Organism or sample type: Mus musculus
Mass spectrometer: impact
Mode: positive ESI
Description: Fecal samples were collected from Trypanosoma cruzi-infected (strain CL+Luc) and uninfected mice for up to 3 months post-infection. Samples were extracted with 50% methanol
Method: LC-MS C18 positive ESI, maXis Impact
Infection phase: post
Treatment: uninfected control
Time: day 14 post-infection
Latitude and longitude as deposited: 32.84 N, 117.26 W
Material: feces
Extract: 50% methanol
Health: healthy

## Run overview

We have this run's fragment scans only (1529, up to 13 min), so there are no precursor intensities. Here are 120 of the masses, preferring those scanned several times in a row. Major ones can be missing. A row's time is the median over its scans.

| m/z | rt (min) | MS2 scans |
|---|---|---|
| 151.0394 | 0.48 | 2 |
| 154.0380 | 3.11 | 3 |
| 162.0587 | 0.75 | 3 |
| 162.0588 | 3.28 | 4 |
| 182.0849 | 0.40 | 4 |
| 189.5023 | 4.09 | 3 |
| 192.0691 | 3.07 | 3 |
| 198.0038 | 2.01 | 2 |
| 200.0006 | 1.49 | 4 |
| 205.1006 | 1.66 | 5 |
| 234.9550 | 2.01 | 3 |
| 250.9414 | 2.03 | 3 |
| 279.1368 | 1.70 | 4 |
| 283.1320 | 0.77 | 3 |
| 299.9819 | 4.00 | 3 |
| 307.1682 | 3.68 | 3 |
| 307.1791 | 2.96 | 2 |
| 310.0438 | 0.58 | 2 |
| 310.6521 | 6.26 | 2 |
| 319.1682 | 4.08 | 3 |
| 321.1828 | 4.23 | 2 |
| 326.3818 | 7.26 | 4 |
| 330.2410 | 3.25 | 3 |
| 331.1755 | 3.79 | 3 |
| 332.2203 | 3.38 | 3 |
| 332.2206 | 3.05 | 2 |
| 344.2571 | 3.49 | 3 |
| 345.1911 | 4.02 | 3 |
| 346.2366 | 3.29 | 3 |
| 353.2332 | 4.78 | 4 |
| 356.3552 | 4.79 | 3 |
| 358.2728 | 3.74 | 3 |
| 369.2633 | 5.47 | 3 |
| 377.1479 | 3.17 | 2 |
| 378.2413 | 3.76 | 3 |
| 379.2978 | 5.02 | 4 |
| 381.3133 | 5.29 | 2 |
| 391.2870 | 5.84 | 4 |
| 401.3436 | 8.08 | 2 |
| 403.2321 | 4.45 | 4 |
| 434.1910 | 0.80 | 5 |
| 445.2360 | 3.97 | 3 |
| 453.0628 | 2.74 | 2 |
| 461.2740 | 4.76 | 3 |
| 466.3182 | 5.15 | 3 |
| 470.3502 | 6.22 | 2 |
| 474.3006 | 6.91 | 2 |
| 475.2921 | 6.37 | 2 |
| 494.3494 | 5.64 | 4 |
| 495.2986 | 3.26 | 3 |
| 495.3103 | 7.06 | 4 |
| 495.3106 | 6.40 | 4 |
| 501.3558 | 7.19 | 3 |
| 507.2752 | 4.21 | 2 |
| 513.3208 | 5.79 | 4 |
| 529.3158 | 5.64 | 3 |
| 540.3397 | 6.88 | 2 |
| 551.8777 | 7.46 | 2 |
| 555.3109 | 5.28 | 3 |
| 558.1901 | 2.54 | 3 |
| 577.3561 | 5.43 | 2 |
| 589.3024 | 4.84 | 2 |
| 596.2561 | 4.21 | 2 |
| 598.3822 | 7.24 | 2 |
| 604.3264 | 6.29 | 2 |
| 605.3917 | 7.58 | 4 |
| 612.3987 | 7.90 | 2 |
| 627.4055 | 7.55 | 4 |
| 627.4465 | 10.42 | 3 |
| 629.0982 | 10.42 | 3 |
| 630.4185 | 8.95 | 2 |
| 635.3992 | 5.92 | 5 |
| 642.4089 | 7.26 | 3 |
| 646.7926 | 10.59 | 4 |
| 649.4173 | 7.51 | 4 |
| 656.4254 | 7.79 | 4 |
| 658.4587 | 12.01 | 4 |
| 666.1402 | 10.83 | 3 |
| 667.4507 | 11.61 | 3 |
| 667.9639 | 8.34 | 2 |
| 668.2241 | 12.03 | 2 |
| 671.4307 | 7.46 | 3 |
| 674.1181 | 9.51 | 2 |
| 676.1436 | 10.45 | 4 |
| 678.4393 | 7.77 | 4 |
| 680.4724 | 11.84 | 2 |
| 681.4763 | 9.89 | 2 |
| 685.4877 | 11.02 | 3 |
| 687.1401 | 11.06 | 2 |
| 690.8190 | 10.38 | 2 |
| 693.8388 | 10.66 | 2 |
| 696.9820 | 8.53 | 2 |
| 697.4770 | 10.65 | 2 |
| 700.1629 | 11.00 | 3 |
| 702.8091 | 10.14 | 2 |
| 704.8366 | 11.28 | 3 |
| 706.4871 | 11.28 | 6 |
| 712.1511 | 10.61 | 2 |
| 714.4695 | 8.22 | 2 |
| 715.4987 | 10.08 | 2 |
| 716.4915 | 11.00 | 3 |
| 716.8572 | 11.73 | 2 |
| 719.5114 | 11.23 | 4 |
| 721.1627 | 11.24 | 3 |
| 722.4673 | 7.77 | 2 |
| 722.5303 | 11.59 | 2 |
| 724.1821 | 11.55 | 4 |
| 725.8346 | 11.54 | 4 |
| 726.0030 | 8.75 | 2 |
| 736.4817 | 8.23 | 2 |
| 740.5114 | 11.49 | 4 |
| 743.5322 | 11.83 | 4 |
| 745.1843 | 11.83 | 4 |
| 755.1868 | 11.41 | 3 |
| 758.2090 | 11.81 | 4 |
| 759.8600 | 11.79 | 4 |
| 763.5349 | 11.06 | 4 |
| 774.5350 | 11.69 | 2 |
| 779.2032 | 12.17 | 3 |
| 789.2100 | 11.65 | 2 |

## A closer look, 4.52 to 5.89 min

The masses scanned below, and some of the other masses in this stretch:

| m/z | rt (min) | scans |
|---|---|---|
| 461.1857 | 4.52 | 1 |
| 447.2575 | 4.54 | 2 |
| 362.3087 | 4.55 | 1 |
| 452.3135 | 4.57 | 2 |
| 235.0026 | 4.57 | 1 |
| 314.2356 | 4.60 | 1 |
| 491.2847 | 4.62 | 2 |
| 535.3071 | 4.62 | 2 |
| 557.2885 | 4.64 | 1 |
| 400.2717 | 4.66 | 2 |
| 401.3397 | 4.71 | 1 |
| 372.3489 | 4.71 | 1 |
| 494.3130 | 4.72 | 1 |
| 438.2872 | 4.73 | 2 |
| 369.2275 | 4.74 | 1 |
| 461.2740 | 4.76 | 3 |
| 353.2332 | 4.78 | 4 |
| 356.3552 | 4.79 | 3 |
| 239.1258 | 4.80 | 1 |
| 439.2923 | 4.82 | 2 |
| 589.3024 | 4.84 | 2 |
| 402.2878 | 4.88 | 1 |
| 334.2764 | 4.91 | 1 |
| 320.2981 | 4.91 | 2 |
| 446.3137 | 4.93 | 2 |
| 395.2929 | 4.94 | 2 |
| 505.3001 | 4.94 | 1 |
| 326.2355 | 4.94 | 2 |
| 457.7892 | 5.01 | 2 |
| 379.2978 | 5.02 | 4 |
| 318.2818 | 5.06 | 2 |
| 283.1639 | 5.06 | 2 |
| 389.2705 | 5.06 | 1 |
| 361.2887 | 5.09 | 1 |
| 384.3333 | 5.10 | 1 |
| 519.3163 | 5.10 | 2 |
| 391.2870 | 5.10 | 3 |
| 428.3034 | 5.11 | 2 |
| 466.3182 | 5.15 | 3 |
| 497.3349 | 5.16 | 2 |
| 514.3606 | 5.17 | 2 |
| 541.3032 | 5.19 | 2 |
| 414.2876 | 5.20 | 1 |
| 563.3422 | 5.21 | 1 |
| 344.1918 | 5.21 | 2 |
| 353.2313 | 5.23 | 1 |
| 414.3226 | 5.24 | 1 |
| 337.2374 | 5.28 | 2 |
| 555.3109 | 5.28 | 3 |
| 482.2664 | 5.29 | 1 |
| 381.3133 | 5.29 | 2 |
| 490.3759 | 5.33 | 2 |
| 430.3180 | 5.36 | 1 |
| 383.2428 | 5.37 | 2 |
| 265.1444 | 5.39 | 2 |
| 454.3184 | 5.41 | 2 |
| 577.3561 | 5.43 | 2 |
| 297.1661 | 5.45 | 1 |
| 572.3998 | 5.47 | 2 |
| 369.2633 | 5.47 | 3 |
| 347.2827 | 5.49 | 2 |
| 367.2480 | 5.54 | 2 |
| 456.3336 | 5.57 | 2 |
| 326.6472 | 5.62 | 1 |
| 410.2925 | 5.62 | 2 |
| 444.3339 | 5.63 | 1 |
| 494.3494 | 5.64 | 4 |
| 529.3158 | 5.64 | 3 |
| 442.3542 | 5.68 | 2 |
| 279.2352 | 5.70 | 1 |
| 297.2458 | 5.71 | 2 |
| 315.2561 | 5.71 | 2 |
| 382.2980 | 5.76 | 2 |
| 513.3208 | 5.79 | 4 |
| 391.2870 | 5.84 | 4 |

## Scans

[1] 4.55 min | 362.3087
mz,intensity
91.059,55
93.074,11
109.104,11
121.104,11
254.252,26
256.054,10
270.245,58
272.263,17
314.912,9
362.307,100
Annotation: Ion formula probably C23H40NO2+.

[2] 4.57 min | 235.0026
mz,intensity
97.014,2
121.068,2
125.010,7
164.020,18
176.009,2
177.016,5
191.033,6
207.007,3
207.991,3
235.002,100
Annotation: Precursor loses HCN to 207.991, CO to 207.007.

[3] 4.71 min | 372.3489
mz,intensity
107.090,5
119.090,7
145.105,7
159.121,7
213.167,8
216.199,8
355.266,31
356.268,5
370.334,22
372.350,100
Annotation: Ion C22H46NO3+, likely [M]+ of C22H46NO3; structure open.

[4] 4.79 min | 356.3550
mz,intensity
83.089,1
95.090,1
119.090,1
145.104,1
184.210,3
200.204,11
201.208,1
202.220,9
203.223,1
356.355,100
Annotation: Ion formula probably C22H46NO2+. A better scan would help confirm this.

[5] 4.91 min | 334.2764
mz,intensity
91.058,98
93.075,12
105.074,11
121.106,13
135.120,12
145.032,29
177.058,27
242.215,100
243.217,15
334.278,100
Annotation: The ion is C21H36NO2+. A better scan would help confirm this.

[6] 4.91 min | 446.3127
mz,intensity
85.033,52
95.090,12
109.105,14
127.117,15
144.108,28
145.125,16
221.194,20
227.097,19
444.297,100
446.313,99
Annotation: Ion formula probably C23H44NO7+.

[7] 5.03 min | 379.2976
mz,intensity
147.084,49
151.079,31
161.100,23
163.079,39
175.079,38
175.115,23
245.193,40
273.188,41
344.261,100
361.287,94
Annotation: Ion formula probably C22H39N2O3+. A better scan would help confirm this. Much of the strong signal is not assigned to this ion.

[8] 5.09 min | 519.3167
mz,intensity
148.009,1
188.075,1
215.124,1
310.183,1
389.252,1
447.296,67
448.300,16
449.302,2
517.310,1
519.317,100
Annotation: Ion C24H48NaO10+, likely [M+Na]+ of C24H48O10; structure open. (p = 0.79). Likely class: Carboxylic acids and derivatives. A better scan would help confirm this.
Candidates for C24H48O10 [M+Na]+, with the chance of each:
CC(O)COC(C)COC(C)COC(C)COC(C)COC(C)COC(C)COCCC(=O)O (0.16)
CC(O)COC(C)COC(C)COC(C)COC(C)COC(C)COC(C)COC(C)C(=O)O (in silico) (0.03)
none of these (0.81)

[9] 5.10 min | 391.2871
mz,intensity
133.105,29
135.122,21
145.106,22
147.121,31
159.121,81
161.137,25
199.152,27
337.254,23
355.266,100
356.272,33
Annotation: The ion is C24H39O4+. A better scan would help confirm this. Much of the strong signal is not assigned to this ion.

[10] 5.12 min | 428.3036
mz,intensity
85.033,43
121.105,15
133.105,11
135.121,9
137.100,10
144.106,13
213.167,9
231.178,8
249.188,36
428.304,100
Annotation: Ion formula probably C23H42NO6+. A better scan would help confirm this.

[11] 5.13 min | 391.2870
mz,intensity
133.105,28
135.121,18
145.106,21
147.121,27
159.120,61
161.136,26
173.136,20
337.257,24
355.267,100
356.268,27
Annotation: The ion is C24H39O4+. A better scan would help confirm this. Much of the strong signal is not assigned to this ion.

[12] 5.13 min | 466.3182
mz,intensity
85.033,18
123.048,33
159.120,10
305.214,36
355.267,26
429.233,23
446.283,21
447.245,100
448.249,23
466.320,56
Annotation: Ion formula probably C26H44NO6+. A better scan would help confirm this. Much of the strong signal is not assigned to this ion.

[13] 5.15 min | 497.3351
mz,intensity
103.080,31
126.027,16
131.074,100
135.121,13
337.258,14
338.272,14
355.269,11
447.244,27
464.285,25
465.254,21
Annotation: Appears at about the same time as scan 8, and the two masses fit one molecule, C24H48O10, as [M+Na]+ there and [M+H]+ here. That would make the ion C24H49O10+.

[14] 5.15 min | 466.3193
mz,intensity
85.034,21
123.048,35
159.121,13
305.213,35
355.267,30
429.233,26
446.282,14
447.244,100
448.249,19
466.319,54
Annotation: Ion formula probably C26H44NO6+. A better scan would help confirm this. Much of the strong signal is not assigned to this ion.

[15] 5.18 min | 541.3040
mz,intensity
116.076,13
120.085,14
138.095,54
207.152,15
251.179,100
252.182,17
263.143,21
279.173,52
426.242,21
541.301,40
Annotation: Ion C29H41N4O6+, likely [M+H]+ of C29H40N4O6; structure open. (p = 0.72).
Peaks:
541.301: C29H41N4O6+ precursor
426.242: C24H32N3O4+
279.173: C15H23N2O3+
251.179: C14H23N2O2+

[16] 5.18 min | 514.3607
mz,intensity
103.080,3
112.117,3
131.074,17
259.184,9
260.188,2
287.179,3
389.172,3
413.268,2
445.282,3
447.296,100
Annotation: Elutes with scan 8, and the two masses fit one molecule, C24H48O10, as [M+Na]+ there and [M+NH4]+ here. The ion is then C24H52NO10+.
Candidates for C24H48O10 [M+NH4]+, with the chance of each:
CC(O)COC(C)COC(C)COC(C)COC(C)COC(C)COC(C)COC(C)C(=O)O (in silico) (0.12)
none of these (0.88)
Peaks:
447.296: C23H43O8+

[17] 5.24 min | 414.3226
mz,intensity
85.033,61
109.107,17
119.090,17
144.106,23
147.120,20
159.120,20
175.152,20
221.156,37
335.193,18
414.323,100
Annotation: No confident match or formula.

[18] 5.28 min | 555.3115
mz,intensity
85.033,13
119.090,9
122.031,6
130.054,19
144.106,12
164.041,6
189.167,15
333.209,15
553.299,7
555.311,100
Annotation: Unknown.

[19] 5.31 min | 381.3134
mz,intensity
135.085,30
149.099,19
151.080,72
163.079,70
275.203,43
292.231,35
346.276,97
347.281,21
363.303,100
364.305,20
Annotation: Ion formula probably C22H41N2O3+. A better scan would help confirm this. Much of the strong signal is not assigned to this ion.

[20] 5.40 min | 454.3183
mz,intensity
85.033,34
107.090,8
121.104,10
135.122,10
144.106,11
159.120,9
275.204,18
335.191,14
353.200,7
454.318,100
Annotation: Ion formula probably C25H44NO6+. A better scan would help confirm this.

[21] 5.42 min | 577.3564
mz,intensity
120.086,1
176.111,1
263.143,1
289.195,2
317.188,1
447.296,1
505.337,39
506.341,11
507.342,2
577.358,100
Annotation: Ion C27H54NaO11+, likely [M+Na]+ of C27H54O11; structure open. This ion alone may not settle the call. (p = 0.79)

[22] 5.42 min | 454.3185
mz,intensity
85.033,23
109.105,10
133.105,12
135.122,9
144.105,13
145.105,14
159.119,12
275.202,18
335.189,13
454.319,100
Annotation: Ion formula probably C25H44NO6+. A better scan would help confirm this.

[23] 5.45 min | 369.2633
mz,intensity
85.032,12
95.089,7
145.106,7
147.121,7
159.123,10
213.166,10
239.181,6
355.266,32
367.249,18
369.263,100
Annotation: Unknown.

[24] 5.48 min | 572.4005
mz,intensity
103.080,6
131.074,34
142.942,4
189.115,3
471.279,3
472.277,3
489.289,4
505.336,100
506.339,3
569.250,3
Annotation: Comes out with scan 21, and the two masses fit one molecule, C27H54O11, as [M+Na]+ there and [M+NH4]+ here. The ion is then C27H58NO11+.
Peaks:
505.336: C26H49O9+

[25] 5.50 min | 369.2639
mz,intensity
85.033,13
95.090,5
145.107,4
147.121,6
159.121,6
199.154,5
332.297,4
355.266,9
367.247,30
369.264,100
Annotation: Ion formula probably C21H37O5+. This ion alone may not settle the call.

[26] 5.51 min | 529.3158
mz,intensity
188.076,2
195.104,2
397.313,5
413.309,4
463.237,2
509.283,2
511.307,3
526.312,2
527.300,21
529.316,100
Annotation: Ion formula probably C29H46NaO7+. A better scan would help confirm this.

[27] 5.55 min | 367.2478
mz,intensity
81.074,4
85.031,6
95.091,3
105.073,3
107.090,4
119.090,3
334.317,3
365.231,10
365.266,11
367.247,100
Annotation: Ion formula probably C19H36NaO5+. This ion alone may not settle the call.

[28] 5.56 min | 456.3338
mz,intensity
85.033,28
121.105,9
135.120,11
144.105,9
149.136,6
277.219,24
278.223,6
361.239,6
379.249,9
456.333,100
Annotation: Ion formula probably C25H46NO6+.

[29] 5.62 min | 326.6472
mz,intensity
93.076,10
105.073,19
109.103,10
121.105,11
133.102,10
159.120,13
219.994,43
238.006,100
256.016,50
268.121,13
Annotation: Unknown.

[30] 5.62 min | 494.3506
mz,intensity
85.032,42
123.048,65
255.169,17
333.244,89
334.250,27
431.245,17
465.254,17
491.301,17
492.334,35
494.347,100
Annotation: Ion formula probably C28H48NO6+.

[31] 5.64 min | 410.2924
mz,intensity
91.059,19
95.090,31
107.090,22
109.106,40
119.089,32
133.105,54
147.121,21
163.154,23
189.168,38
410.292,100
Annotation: Ion formula probably C23H40NO5+. A better scan would help confirm this. Much of the strong signal is not assigned to this ion.

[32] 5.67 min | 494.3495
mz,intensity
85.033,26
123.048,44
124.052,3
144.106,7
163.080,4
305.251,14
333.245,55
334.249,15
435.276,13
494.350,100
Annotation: Ion formula probably C28H48NO6+. A better scan would help confirm this.

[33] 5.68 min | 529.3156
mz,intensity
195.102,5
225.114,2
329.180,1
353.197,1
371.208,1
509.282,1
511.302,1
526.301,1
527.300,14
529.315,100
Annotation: Ion formula probably C29H46NaO7+. A better scan would help confirm this.

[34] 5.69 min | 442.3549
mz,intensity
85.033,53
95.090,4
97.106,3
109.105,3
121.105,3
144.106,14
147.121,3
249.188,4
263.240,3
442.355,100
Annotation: Ion formula probably C25H48NO5+.

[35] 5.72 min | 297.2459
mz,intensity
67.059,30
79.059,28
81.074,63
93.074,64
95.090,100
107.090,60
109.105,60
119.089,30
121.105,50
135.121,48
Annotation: Ion formula probably C18H33O3+. A better scan would help confirm this. Much of the strong signal is not assigned to this ion.

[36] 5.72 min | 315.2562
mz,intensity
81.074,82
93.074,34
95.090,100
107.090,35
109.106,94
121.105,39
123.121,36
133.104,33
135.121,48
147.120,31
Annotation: Ion C18H35O4+, likely [M+H]+ of C18H34O4; structure open. Much of the strong signal is not assigned to this ion.

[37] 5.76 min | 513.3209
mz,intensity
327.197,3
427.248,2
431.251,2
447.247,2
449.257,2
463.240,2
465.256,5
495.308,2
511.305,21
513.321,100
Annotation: Ion C29H46NaO6+, likely [M+Na]+ of C29H46O6; structure open.

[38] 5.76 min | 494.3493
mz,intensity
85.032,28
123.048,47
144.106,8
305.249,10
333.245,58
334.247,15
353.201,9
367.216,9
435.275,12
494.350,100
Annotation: Ion formula probably C28H48NO6+. A better scan would help confirm this.

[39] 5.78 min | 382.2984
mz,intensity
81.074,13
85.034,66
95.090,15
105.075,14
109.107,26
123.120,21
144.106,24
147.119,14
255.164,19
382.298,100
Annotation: Ion formula probably C22H40NO4+. A better scan would help confirm this. Much of the strong signal is not assigned to this ion.

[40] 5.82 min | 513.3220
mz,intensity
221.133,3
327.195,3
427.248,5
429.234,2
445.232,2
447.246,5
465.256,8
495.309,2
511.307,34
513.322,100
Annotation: Ion formula probably C29H46NaO6+. A better scan would help confirm this.

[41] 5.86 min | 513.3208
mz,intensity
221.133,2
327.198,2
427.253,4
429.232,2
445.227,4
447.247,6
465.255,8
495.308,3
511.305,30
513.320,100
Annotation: Ion formula probably C29H46NaO6+. A better scan would help confirm this.

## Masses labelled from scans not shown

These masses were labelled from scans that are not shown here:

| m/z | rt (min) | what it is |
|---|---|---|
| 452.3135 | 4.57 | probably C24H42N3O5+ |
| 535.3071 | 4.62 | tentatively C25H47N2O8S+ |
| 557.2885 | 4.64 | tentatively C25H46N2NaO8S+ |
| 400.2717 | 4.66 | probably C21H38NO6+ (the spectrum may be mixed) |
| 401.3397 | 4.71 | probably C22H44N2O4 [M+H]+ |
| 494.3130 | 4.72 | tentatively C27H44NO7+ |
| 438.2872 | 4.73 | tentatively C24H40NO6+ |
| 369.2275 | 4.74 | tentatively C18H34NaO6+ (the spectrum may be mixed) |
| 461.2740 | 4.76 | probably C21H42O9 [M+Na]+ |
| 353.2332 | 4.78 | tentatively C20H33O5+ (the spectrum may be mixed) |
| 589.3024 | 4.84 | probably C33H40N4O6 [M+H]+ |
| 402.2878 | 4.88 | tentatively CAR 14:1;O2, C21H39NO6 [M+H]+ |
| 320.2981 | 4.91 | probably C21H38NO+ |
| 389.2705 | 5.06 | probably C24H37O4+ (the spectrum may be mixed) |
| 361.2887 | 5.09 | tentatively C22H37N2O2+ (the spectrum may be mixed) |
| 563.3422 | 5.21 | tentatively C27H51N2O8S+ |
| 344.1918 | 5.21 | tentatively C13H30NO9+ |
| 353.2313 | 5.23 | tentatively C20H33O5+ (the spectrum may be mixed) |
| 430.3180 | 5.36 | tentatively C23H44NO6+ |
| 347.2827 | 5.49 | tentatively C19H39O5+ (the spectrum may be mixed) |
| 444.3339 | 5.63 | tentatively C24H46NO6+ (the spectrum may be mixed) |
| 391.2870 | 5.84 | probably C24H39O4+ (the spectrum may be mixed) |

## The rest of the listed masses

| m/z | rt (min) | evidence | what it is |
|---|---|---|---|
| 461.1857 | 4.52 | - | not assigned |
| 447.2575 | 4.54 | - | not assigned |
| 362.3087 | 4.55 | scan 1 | tentatively C23H40NO2+ |
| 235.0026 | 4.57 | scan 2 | not assigned |
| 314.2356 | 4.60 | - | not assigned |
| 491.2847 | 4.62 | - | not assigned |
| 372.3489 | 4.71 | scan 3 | probably C22H46NO3 [M]+ |
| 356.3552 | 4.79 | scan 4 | tentatively C22H46NO2+ |
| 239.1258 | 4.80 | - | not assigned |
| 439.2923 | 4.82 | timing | probably [M+H]+ of the molecule that gives 461.2740 (C21H42O9) |
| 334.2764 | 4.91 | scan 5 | probably C21H36NO2+ |
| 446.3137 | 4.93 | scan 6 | tentatively C23H44NO7+ |
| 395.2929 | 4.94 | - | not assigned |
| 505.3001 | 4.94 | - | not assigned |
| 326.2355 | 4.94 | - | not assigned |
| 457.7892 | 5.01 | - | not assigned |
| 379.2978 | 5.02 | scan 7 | tentatively C22H39N2O3+ (the spectrum may be mixed) |
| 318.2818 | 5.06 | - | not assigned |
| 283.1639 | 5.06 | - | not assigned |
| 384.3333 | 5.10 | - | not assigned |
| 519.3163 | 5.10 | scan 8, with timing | probably [M+Na]+ of the molecule that gives 514.3606 (C24H48O10) |
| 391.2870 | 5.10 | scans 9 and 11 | probably C24H39O4+ (the spectrum may be mixed) |
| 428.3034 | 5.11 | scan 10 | tentatively C23H42NO6+ |
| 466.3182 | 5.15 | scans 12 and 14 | tentatively C26H44NO6+ (the spectrum may be mixed) |
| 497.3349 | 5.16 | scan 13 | tentatively C24H49O10+ (the spectrum may be mixed) |
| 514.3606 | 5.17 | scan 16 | probably C24H48O10 [M+NH4]+ |
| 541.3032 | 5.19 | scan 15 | probably C29H40N4O6 [M+H]+ |
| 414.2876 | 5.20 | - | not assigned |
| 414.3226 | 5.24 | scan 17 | not assigned |
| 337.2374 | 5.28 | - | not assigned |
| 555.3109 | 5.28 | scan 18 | not assigned |
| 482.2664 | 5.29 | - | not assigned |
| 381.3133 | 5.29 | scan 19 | tentatively C22H41N2O3+ (the spectrum may be mixed) |
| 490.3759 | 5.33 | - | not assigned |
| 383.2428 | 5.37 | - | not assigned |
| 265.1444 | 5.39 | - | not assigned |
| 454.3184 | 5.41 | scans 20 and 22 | tentatively C25H44NO6+ |
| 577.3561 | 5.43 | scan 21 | probably C27H54O11 [M+Na]+ |
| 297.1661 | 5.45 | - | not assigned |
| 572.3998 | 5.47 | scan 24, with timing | probably [M+NH4]+ of the molecule that gives 577.3561 (C27H54O11) |
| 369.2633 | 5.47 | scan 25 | tentatively C21H37O5+ |
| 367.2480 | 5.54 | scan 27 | tentatively C19H36NaO5+ |
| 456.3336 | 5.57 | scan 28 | tentatively C25H46NO6+ |
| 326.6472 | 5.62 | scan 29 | not assigned |
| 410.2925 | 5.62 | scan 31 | tentatively C23H40NO5+ (the spectrum may be mixed) |
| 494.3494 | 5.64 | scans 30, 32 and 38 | tentatively C28H48NO6+ |
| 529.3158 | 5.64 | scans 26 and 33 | tentatively C29H46NaO7+ |
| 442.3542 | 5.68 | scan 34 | tentatively C25H48NO5+ |
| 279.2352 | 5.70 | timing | probably [M+H-2H2O]+ of the molecule that gives 315.2561 (C18H34O4) |
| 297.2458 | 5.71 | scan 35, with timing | probably [M+H-H2O]+ of the molecule that gives 315.2561 (C18H34O4) |
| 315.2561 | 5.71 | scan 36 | probably C18H34O4 [M+H]+ (the spectrum may be mixed) |
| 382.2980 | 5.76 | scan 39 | tentatively C22H40NO4+ (the spectrum may be mixed) |
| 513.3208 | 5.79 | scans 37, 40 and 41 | probably C29H46O6 [M+Na]+ |

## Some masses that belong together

- At 4.76 min, 2 masses probably come from one molecule, C21H42O9: 461.2740 [M+Na]+ and 439.2923 [M+H]+.
- At 5.17 min, 2 masses probably come from one molecule, C24H48O10: 514.3606 [M+NH4]+ and 519.3163 [M+Na]+.
- At 5.43 min, 2 masses probably come from one molecule, C27H54O11: 577.3561 [M+Na]+ and 572.3998 [M+NH4]+.
- At 5.71 min, 3 masses probably come from one molecule, C18H34O4: 315.2561 [M+H]+, 297.2458 [M+H-H2O]+ and 279.2352 [M+H-2H2O]+.